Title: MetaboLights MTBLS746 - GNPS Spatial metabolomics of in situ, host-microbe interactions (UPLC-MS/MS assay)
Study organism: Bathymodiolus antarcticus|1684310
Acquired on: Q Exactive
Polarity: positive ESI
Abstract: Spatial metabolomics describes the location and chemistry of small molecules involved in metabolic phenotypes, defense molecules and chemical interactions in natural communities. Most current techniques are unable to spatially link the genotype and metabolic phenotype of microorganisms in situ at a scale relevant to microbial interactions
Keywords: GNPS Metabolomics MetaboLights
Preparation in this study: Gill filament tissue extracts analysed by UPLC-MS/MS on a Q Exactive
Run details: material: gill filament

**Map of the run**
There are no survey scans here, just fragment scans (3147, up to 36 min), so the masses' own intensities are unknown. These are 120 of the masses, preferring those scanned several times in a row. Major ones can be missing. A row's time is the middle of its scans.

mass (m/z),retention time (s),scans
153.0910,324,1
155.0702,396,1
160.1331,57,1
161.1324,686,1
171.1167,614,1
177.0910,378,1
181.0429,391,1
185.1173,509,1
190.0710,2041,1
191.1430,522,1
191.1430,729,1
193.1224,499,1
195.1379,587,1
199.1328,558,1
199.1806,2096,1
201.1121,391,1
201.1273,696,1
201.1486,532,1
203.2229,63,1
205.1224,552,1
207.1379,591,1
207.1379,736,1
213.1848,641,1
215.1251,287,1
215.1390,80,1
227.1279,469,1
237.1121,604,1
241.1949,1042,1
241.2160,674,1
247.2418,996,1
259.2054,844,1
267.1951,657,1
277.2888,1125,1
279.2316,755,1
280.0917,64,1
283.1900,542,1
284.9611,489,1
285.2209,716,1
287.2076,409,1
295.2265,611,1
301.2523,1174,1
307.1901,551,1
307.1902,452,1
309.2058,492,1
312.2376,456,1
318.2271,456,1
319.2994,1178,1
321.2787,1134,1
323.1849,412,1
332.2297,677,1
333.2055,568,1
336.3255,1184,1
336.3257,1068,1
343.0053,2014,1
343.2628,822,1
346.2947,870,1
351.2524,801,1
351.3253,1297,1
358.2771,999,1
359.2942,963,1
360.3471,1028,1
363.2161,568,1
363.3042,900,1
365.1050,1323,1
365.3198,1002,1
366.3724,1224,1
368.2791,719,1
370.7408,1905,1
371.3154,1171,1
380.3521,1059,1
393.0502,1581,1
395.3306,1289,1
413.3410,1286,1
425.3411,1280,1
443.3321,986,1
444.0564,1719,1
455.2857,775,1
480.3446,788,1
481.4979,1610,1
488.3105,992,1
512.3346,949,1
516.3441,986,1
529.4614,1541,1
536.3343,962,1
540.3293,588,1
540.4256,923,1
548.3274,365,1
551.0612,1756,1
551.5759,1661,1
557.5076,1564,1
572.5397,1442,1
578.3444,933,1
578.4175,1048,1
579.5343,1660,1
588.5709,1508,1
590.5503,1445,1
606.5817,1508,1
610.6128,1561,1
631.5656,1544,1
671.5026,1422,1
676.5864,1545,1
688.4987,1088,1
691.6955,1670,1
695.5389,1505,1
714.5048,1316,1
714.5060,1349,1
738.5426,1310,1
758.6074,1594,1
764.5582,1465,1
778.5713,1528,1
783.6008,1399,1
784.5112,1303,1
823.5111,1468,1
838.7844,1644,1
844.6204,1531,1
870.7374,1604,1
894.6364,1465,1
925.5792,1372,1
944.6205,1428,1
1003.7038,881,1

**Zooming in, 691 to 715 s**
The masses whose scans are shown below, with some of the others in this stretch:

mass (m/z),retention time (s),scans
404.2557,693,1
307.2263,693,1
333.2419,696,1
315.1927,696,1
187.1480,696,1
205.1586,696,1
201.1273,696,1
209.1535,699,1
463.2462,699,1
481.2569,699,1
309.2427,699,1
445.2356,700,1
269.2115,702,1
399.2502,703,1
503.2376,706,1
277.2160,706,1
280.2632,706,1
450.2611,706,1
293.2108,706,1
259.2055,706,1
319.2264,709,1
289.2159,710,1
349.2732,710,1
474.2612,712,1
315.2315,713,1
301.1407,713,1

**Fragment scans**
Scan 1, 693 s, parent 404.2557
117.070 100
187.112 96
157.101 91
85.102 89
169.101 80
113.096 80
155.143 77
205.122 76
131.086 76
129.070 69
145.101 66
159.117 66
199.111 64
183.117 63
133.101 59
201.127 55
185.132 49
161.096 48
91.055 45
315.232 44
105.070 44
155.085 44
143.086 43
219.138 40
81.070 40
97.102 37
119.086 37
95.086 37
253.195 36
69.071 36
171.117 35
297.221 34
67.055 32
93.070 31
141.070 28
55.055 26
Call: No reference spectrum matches. No formula scored well. Low-mass fragments fit 169.101 C13H13+, 157.101 C12H13+, 155.143 C10H19O+, 143.086 C11H11+, 141.070 C11H9+, 133.101 C10H13+, 131.086 C10H11+, 129.070 C10H9+, 119.086 C9H11+, 117.070 C9H9+, 113.096 C7H13O+, 105.070 C8H9+, 97.102 C7H13+, 95.086 C7H11+, 93.070 C7H9+, 91.055 C7H7+, 85.102 C6H13+, 81.070 C6H9+, 69.071 C5H9+, 67.055 C5H7+. Possible markers: 91.055 (benzyl or tropylium).

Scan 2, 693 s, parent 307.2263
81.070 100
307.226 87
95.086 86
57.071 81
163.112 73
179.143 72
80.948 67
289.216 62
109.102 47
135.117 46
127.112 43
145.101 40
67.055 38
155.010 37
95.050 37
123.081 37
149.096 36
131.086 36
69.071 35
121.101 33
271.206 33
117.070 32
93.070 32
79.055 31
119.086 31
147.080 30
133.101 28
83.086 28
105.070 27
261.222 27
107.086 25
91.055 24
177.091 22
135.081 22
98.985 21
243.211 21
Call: Ion formula C19H31O3+; adduct and structure open. Confidence 0.99.
Peak formulas, by exact mass:
- 307.226 C19H31O3+ (precursor)
- 271.206 C19H27O+ (loss of 2 H2O)
- 261.222 C18H29O+ (loss of CH2O2)
- 243.211 C18H27+ (loss of CH2O2 + H2O)
- 179.143 C12H19O+
- 177.091 C11H13O2+
- 163.112 C11H15O+
- 149.096 C10H13O+
- 147.080 C10H11O+
- 145.101 C11H13+
- 135.117 C10H15+
- 135.081 C9H11O+
- 133.101 C10H13+
- 131.086 C10H11+
- 127.112 C8H15O+
- 123.081 C8H11O+
- 119.086 C9H11+
- 117.070 C9H9+
- 109.102 C8H13+
- 107.086 C8H11+
- 105.070 C8H9+
- 95.086 C7H11+
- 95.050 C6H7O+
- 93.070 C7H9+
- 91.055 C7H7+
- 83.086 C6H11+
- 81.070 C6H9+
- 79.055 C6H7+
- 69.071 C5H9+
- 67.055 C5H7+
- 57.071 C4H9+

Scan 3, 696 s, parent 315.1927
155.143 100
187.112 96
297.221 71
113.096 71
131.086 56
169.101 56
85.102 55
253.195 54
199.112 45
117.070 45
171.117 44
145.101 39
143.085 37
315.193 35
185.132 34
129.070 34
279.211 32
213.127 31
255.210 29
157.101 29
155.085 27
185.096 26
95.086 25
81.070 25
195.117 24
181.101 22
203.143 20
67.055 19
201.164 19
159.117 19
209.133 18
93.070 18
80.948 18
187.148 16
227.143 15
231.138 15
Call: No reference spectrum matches. No formula scored well. Low-mass fragments fit 159.117 C12H15+, 155.143 C10H19O+, 145.101 C11H13+, 131.086 C10H11+, 117.070 C9H9+, 113.096 C7H13O+, 95.086 C7H11+, 93.070 C7H9+, 85.102 C6H13+, 81.070 C6H9+, 67.055 C5H7+.

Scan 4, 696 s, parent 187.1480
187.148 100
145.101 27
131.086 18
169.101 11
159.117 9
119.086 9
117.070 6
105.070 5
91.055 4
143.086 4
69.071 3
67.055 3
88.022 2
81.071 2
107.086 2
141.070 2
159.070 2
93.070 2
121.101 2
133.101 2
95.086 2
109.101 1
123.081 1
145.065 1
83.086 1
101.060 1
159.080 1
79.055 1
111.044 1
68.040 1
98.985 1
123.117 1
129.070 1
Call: Ion formula C14H19+; adduct and structure open. Confidence 0.99.
Peak formulas, by exact mass:
- 187.148 C14H19+ (precursor)
- 159.117 C12H15+ (loss of C2H4)
- 145.101 C11H13+ (loss of C3H6)
- 143.086 C11H11+ (loss of C3H8)
- 133.101 C10H13+ (loss of C4H6)
- 131.086 C10H11+ (loss of C4H8)
- 119.086 C9H11+ (loss of C5H8)
- 117.070 C9H9+ (loss of C5H10)
- 107.086 C8H11+ (loss of C6H8)
- 105.070 C8H9+ (loss of C6H10)
- 95.086 C7H11+ (loss of C7H8)
- 93.070 C7H9+ (loss of C7H10)
- 91.055 C7H7+ (loss of C7H12)
- 81.071 C6H9+
- 69.071 C5H9+
- 67.055 C5H7+

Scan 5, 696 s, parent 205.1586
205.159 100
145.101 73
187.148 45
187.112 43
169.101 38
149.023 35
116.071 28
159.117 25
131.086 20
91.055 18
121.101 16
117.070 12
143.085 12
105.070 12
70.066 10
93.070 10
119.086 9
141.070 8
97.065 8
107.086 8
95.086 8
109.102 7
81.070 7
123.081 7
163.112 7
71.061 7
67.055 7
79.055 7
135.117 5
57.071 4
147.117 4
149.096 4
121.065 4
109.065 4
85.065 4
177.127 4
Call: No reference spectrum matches. No formula scored well. Neutral losses: H2O to 187.148, C2H6O to 159.117. Low-mass fragments fit 159.117 C12H15+, 149.096 C10H13O+, 147.117 C11H15+, 145.101 C11H13+, 135.117 C10H15+, 131.086 C10H11+, 123.081 C8H11O+, 121.065 C8H9O+, 119.086 C9H11+, 117.070 C9H9+, 109.102 C8H13+, 107.086 C8H11+, 105.070 C8H9+, 97.065 C6H9O+, 95.086 C7H11+, 93.070 C7H9+, 91.055 C7H7+, 81.070 C6H9+, 79.055 C6H7+, 67.055 C5H7+. Possible markers: 91.055 (benzyl or tropylium).

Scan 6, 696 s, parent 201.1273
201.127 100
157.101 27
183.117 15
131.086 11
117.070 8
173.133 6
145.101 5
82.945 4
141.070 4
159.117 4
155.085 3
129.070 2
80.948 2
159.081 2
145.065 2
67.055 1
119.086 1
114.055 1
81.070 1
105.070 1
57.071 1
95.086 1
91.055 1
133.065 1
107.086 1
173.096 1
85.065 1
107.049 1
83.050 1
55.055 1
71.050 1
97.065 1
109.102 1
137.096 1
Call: Ion formula C14H17O+; adduct and structure open. Confidence 1.00.
Peak formulas, by exact mass:
- 201.127 C14H17O+ (precursor)
- 183.117 C14H15+ (loss of H2O)
- 173.133 C13H17+ (loss of CO)
- 159.117 C12H15+ (loss of C2H2O)
- 159.081 C11H11O+ (loss of C3H6)
- 157.101 C12H13+ (loss of C2H4O)
- 155.085 C12H11+ (loss of C2H6O)
- 145.101 C11H13+ (loss of C3H4O)
- 145.065 C10H9O+ (loss of C4H8)
- 141.070 C11H9+ (loss of C3H8O)
- 131.086 C10H11+ (loss of C4H6O)
- 129.070 C10H9+ (loss of C4H8O)
- 119.086 C9H11+ (loss of C5H6O)
- 117.070 C9H9+ (loss of C5H8O)
- 105.070 C8H9+ (loss of C6H8O)
- 81.070 C6H9+
- 67.055 C5H7+
- 57.071 C4H9+

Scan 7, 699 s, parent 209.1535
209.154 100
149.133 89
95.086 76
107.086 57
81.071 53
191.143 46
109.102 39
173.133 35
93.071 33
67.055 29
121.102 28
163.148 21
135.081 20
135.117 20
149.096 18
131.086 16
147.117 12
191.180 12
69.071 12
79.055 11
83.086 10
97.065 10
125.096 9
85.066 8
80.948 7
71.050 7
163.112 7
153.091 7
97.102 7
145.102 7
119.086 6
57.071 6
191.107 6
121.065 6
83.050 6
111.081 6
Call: Ion formula C13H21O2+; adduct and structure open. Confidence 1.00.
Peak formulas, by exact mass:
- 209.154 C13H21O2+ (precursor)
- 191.143 C13H19O+ (loss of H2O)
- 173.133 C13H17+ (loss of 2 H2O)
- 163.148 C12H19+ (loss of CH2O2)
- 163.112 C11H15O+ (loss of C2H6O)
- 153.091 C9H13O2+ (loss of C4H8)
- 149.133 C11H17+ (loss of C2H4O2)
- 149.096 C10H13O+ (loss of C3H8O)
- 147.117 C11H15+ (loss of C2H6O2)
- 145.102 C11H13+
- 135.117 C10H15+ (loss of C3H6O2)
- 135.081 C9H11O+ (loss of C4H10O)
- 131.086 C10H11+
- 125.096 C8H13O+ (loss of C5H8O)
- 121.065 C8H9O+ (loss of C5H12O)
- 119.086 C9H11+ (loss of C4H10O2)
- 111.081 C7H11O+ (loss of C6H10O)
- 109.102 C8H13+
- 107.086 C8H11+
- 97.102 C7H13+
- 97.065 C6H9O+
- 95.086 C7H11+
- 93.071 C7H9+
- 85.066 C5H9O+
- 83.086 C6H11+
- 83.050 C5H7O+
- 81.071 C6H9+
- 79.055 C6H7+
- 71.050 C4H7O+
- 69.071 C5H9+
- 67.055 C5H7+
- 57.071 C4H9+

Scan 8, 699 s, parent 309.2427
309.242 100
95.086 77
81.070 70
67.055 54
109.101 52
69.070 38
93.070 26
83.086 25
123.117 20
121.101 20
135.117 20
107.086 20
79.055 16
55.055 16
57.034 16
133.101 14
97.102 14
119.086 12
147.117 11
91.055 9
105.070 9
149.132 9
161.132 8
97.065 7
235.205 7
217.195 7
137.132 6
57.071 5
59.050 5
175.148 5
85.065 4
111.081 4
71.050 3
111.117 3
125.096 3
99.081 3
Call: Ion formula C19H33O3+; adduct and structure open. Confidence 1.00.
Peak formulas, by exact mass:
- 309.242 C19H33O3+ (precursor)
- 217.195 C16H25+ (loss of C3H8O3)
- 175.148 C13H19+
- 161.132 C12H17+
- 149.132 C11H17+
- 147.117 C11H15+
- 137.132 C10H17+
- 135.117 C10H15+
- 133.101 C10H13+
- 123.117 C9H15+
- 119.086 C9H11+
- 111.081 C7H11O+
- 109.101 C8H13+
- 107.086 C8H11+
- 105.070 C8H9+
- 97.102 C7H13+
- 97.065 C6H9O+
- 95.086 C7H11+
- 93.070 C7H9+
- 91.055 C7H7+
- 85.065 C5H9O+
- 83.086 C6H11+
- 81.070 C6H9+
- 79.055 C6H7+
- 71.050 C4H7O+
- 69.070 C5H9+
- 67.055 C5H7+
- 59.050 C3H7O+
- 57.071 C4H9+
- 57.034 C3H5O+
- 55.055 C4H7+

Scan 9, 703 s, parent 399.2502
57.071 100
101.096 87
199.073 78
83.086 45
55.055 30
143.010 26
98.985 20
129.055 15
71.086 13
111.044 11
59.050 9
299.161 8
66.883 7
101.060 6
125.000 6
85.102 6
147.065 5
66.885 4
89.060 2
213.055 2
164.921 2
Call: Level 2: Tri(butoxyethyl)phosphate | C18H39O7P | [M+H]+ | CCCCOCCOP(=O)(OCCOCCCC)OCCOCCCC No standard was run, so an isomer is possible. Belongs to Organic acids and derivatives / Organic phosphoric acids and derivatives.
Peak formulas, by exact mass:
- 199.073 C6H16O5P+
- 143.010 C2H8O5P+
- 125.000 C2H6O4P+
- 101.096 C6H13O+
- 98.985 H4O4P+
- 89.060 C4H9O2+
- 83.086 C6H11+
- 59.050 C3H7O+
- 57.071 C4H9+
- 55.055 C4H7+

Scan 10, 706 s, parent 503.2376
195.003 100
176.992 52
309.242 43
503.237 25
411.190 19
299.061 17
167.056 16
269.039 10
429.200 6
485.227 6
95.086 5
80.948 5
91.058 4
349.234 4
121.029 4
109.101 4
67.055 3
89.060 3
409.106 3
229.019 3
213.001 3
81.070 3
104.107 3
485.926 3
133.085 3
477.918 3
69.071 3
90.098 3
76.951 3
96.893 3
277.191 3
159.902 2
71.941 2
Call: A weak lead: LPG 16:2, C22H41O9P, [M+Na]+. Confidence 0.58.
Peak formulas, by exact mass:
- 503.237 C22H41NaO9P+ (precursor)
- 195.003 C3H9NaO6P+
- 176.992 C3H7NaO5P+
- 167.056 C5H11O6+
- 95.086 C7H11+

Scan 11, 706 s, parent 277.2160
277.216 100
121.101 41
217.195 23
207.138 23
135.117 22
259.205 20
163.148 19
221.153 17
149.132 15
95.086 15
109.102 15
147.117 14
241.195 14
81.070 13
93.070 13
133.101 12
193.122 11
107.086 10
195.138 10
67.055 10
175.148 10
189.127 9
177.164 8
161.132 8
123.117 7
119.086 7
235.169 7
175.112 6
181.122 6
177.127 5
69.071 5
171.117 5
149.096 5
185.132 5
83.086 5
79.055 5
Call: Ion formula C18H29O2+; adduct and structure open. Confidence 1.00.
Peak formulas, by exact mass:
- 277.216 C18H29O2+ (precursor)
- 259.205 C18H27O+ (loss of H2O)
- 241.195 C18H25+ (loss of 2 H2O)
- 235.169 C15H23O2+ (loss of C3H6)
- 221.153 C14H21O2+ (loss of C4H8)
- 217.195 C16H25+ (loss of C2H4O2)
- 207.138 C13H19O2+ (loss of C5H10)
- 195.138 C12H19O2+ (loss of C6H10)
- 193.122 C12H17O2+ (loss of C6H12)
- 189.127 C13H17O+ (loss of C5H12O)
- 181.122 C11H17O2+ (loss of C7H12)
- 177.164 C13H21+
- 177.127 C12H17O+
- 175.148 C13H19+
- 175.112 C12H15O+
- 163.148 C12H19+
- 161.132 C12H17+
- 149.132 C11H17+
- 149.096 C10H13O+
- 147.117 C11H15+
- 135.117 C10H15+
- 133.101 C10H13+
- 123.117 C9H15+
- 119.086 C9H11+
- 109.102 C8H13+
- 107.086 C8H11+
- 95.086 C7H11+
- 93.070 C7H9+
- 83.086 C6H11+
- 81.070 C6H9+
- 79.055 C6H7+
- 69.071 C5H9+
- 67.055 C5H7+

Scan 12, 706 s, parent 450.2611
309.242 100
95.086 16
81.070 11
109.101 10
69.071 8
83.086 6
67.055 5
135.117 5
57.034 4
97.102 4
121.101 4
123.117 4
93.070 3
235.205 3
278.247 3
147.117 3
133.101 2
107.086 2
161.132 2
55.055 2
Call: Lipid: LPE 16:2 (C21H40NO7P, [M+H]+). Double-bond position and branching are not determined.
Peak formulas, by exact mass:
- 135.117 C10H15+
- 109.101 C8H13+
- 97.102 C7H13+
- 95.086 C7H11+
- 83.086 C6H11+
- 81.070 C6H9+
- 69.071 C5H9+
- 67.055 C5H7+
- 57.034 C3H5O+

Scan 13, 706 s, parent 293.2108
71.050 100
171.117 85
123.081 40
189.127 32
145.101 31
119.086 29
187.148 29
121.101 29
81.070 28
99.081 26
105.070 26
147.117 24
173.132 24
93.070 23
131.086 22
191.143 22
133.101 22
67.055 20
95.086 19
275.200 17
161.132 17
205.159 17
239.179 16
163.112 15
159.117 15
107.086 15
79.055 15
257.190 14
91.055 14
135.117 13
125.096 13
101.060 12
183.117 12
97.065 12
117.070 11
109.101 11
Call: Ion formula C18H29O3+; adduct and structure open. Confidence 0.99.
Peak formulas, by exact mass:
- 239.179 C18H23+ (loss of 3 H2O)
- 205.159 C14H21O+ (loss of C4H8O2)
- 191.143 C13H19O+
- 189.127 C13H17O+
- 187.148 C14H19+
- 173.132 C13H17+
- 163.112 C11H15O+
- 161.132 C12H17+
- 159.117 C12H15+
- 147.117 C11H15+
- 145.101 C11H13+
- 135.117 C10H15+
- 133.101 C10H13+
- 131.086 C10H11+
- 125.096 C8H13O+
- 123.081 C8H11O+
- 119.086 C9H11+
- 117.070 C9H9+
- 109.101 C8H13+
- 107.086 C8H11+
- 105.070 C8H9+
- 101.060 C5H9O2+
- 99.081 C6H11O+
- 97.065 C6H9O+
- 95.086 C7H11+
- 93.070 C7H9+
- 91.055 C7H7+
- 81.070 C6H9+
- 79.055 C6H7+
- 71.050 C4H7O+
- 67.055 C5H7+

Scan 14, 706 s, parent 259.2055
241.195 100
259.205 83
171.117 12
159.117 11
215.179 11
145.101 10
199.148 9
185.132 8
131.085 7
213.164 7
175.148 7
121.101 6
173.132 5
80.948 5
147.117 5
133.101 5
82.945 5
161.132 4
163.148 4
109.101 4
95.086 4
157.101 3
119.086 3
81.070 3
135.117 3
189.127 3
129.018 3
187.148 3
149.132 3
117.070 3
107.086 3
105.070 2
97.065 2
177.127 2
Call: Ion formula C18H27O+; adduct and structure open. Confidence 1.00.
Peak formulas, by exact mass:
- 259.205 C18H27O+ (precursor)
- 241.195 C18H25+ (loss of H2O)
- 215.179 C16H23+ (loss of C2H4O)
- 213.164 C16H21+ (loss of C2H6O)
- 199.148 C15H19+ (loss of C3H8O)
- 185.132 C14H17+ (loss of C4H10O)
- 175.148 C13H19+ (loss of C5H8O)
- 173.132 C13H17+ (loss of C5H10O)
- 171.117 C13H15+ (loss of C5H12O)
- 161.132 C12H17+ (loss of C6H10O)
- 159.117 C12H15+
- 147.117 C11H15+
- 145.101 C11H13+
- 133.101 C10H13+
- 131.085 C10H11+
Possible structures (probability):
- CC12CCC3C4=C(CCCC4)CCC3C1CCC2=O as [M+H]+, p=13%
- CC1(O)CCC2C3CCC4(C)C(=O)CCC4C3CCC21 as [M+H-H2O]+, p=5%
- not listed, p=82%

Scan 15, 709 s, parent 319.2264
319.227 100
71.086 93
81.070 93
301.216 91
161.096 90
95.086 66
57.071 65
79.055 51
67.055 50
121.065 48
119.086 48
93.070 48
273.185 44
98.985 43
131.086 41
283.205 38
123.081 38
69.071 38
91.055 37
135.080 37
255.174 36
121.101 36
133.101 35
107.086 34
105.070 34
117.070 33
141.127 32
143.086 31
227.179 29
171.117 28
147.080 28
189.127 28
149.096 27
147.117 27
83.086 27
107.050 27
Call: Ion formula C20H31O3+; adduct and structure open. Confidence 1.00.
Peak formulas, by exact mass:
- 319.227 C20H31O3+ (precursor)
- 273.185 C18H25O2+ (loss of C2H6O)
- 255.174 C18H23O+
- 227.179 C17H23+ (loss of C3H8O3)
- 189.127 C13H17O+
- 171.117 C13H15+
- 161.096 C11H13O+
- 149.096 C10H13O+
- 147.117 C11H15+
- 147.080 C10H11O+
- 143.086 C11H11+
- 141.127 C9H17O+
- 135.080 C9H11O+
- 133.101 C10H13+
- 131.086 C10H11+
- 123.081 C8H11O+
- 121.065 C8H9O+
- 119.086 C9H11+
- 117.070 C9H9+
- 107.086 C8H11+
- 107.050 C7H7O+
- 105.070 C8H9+
- 95.086 C7H11+
- 93.070 C7H9+
- 91.055 C7H7+
- 83.086 C6H11+
- 81.070 C6H9+
- 79.055 C6H7+
- 71.086 C5H11+
- 69.071 C5H9+
- 67.055 C5H7+
- 57.071 C4H9+
Possible structures for C20H32O4 [M+H-H2O]+ (probability):
- Prostaglandin A1, CCCCCC(O)C=CC1C=CC(=O)C1CCCCCCC(=O)O, p=20%
- not listed, p=80%

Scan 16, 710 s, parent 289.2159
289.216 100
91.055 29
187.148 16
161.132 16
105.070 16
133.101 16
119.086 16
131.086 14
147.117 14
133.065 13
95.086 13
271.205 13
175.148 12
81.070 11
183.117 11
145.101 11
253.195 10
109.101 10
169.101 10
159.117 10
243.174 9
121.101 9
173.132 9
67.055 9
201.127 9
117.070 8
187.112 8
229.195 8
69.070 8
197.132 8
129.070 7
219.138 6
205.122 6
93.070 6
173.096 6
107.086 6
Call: Ion formula C19H29O2+; adduct and structure open. Confidence 1.00.
Peak formulas, by exact mass:
- 289.216 C19H29O2+ (precursor)
- 253.195 C19H25+ (loss of 2 H2O)
- 243.174 C17H23O+ (loss of C2H6O)
- 229.195 C17H25+ (loss of C2H4O2)
- 219.138 C14H19O2+ (loss of C5H10)
- 205.122 C13H17O2+ (loss of C6H12)
- 201.127 C14H17O+ (loss of C5H12O)
- 187.148 C14H19+
- 187.112 C13H15O+
- 175.148 C13H19+
- 173.132 C13H17+
- 173.096 C12H13O+
- 161.132 C12H17+
- 159.117 C12H15+
- 147.117 C11H15+
- 145.101 C11H13+
- 133.101 C10H13+
- 133.065 C9H9O+
- 131.086 C10H11+
- 129.070 C10H9+
- 119.086 C9H11+
- 117.070 C9H9+
- 109.101 C8H13+
- 107.086 C8H11+
- 105.070 C8H9+
- 95.086 C7H11+
- 93.070 C7H9+
- 91.055 C7H7+
- 81.070 C6H9+
- 69.070 C5H9+
- 67.055 C5H7+

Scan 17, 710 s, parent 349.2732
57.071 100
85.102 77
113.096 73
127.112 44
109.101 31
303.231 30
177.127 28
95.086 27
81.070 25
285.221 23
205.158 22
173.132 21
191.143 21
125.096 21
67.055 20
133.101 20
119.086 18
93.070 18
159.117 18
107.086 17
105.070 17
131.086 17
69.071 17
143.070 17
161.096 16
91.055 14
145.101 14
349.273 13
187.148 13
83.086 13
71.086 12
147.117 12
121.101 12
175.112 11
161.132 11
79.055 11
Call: Ion formula C22H37O3+; adduct and structure open. Confidence 0.99.
Peak formulas, by exact mass:
- 349.273 C22H37O3+ (precursor)
- 205.158 C14H21O+
- 191.143 C13H19O+
- 187.148 C14H19+
- 177.127 C12H17O+
- 175.112 C12H15O+
- 173.132 C13H17+
- 161.132 C12H17+
- 161.096 C11H13O+
- 159.117 C12H15+
- 147.117 C11H15+
- 145.101 C11H13+
- 143.070 C7H11O3+
- 133.101 C10H13+
- 131.086 C10H11+
- 127.112 C8H15O+
- 125.096 C8H13O+
- 119.086 C9H11+
- 113.096 C7H13O+
- 109.101 C8H13+
- 107.086 C8H11+
- 105.070 C8H9+
- 95.086 C7H11+
- 93.070 C7H9+
- 91.055 C7H7+
- 85.102 C6H13+
- 83.086 C6H11+
- 81.070 C6H9+
- 79.055 C6H7+
- 71.086 C5H11+
- 69.071 C5H9+
- 67.055 C5H7+
- 57.071 C4H9+

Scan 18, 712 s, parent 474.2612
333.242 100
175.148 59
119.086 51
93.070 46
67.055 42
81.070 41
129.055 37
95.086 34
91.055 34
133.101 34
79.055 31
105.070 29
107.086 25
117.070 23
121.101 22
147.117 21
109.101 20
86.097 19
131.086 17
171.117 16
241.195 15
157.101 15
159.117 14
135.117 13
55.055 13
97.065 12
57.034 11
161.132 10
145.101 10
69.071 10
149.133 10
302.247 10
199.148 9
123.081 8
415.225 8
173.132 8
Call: LPE 18:4, C23H40NO7P, [M+H]+; lysophosphatidylethanolamine by its class-specific fragments. The chain is known only by its carbons and double bonds.
Peak formulas, by exact mass:
- 415.225 C21H36O6P+ (loss of C2H5NO)
- 241.195 C18H25+
- 199.148 C15H19+
- 175.148 C13H19+
- 173.132 C13H17+
- 171.117 C13H15+
- 161.132 C12H17+
- 159.117 C12H15+
- 157.101 C12H13+
- 149.133 C11H17+
- 147.117 C11H15+
- 145.101 C11H13+
- 135.117 C10H15+
- 133.101 C10H13+
- 131.086 C10H11+
- 129.055 C6H9O3+
- 123.081 C8H11O+
- 119.086 C9H11+
- 117.070 C9H9+
- 109.101 C8H13+
- 107.086 C8H11+
- 105.070 C8H9+
- 97.065 C6H9O+
- 95.086 C7H11+
- 93.070 C7H9+
- 91.055 C7H7+
- 81.070 C6H9+
- 79.055 C6H7+
- 69.071 C5H9+
- 67.055 C5H7+
- 57.034 C3H5O+
- 55.055 C4H7+

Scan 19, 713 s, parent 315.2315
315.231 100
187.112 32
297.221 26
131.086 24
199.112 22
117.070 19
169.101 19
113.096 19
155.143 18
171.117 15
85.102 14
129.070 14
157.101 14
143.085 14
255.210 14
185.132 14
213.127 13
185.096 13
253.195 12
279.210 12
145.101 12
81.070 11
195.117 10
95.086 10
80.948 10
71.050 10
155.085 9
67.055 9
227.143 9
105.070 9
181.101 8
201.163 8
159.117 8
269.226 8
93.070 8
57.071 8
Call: Ion formula C21H31O2+; adduct and structure open. Confidence 0.99.
Peak formulas, by exact mass:
- 315.231 C21H31O2+ (precursor)
- 269.226 C20H29+ (loss of CH2O2)
- 253.195 C19H25+ (loss of C2H6O2)
- 227.143 C16H19O+ (loss of C5H12O)
- 213.127 C15H17O+
- 201.163 C15H21+
- 199.112 C14H15O+
- 187.112 C13H15O+
- 185.132 C14H17+
- 185.096 C13H13O+
- 171.117 C13H15+
- 169.101 C13H13+
- 159.117 C12H15+
- 157.101 C12H13+
- 155.143 C10H19O+
- 155.085 C12H11+
- 145.101 C11H13+
- 143.085 C11H11+
- 131.086 C10H11+
- 129.070 C10H9+
- 117.070 C9H9+
- 113.096 C7H13O+
- 105.070 C8H9+
- 95.086 C7H11+
- 93.070 C7H9+
- 85.102 C6H13+
- 81.070 C6H9+
- 71.050 C4H7O+
- 67.055 C5H7+
- 57.071 C4H9+
Possible structures (probability):
- CCCCCC(O)C=CC1=CCC2CC(=CCCCC(=O)O)CC12 as [M+H-H2O]+, p=22%
- Carboprostacyclin, CCCCCC(O)C=CC1C(O)CC2CC(=CCCCC(=O)O)CC21 as [M+H-2H2O]+, p=3%
- not listed, p=75%

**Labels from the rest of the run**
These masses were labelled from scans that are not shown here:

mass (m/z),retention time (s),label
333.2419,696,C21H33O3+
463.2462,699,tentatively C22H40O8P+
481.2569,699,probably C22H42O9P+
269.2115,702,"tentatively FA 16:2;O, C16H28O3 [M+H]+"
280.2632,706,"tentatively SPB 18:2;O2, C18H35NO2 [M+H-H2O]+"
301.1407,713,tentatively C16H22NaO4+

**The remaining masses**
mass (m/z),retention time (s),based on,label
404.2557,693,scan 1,unlabelled
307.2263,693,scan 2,C19H31O3+
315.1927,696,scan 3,unlabelled
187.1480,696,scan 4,C14H19+
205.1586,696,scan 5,unlabelled
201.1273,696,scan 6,C14H17O+
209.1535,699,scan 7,C13H21O2+
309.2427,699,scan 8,C19H33O3+
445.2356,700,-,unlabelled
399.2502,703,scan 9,"putatively Tri(butoxyethyl)phosphate, C18H39O7P [M+H]+, usually a lab contaminant"
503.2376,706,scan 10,"tentatively LPG 16:2, C22H41O9P [M+Na]+"
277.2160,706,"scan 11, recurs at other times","C18H29O2+ (perhaps background, or a peak's tail)"
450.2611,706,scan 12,"LPE 16:2, C21H40NO7P [M+H]+"
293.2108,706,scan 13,C18H29O3+
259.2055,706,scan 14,C18H27O+
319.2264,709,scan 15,C20H31O3+
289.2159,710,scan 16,C19H29O2+
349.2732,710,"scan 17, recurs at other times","C22H37O3+ (perhaps background, or a peak's tail)"
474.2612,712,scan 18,"LPE 18:4, C23H40NO7P [M+H]+"
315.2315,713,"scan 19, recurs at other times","C21H31O2+ (perhaps background, or a peak's tail)"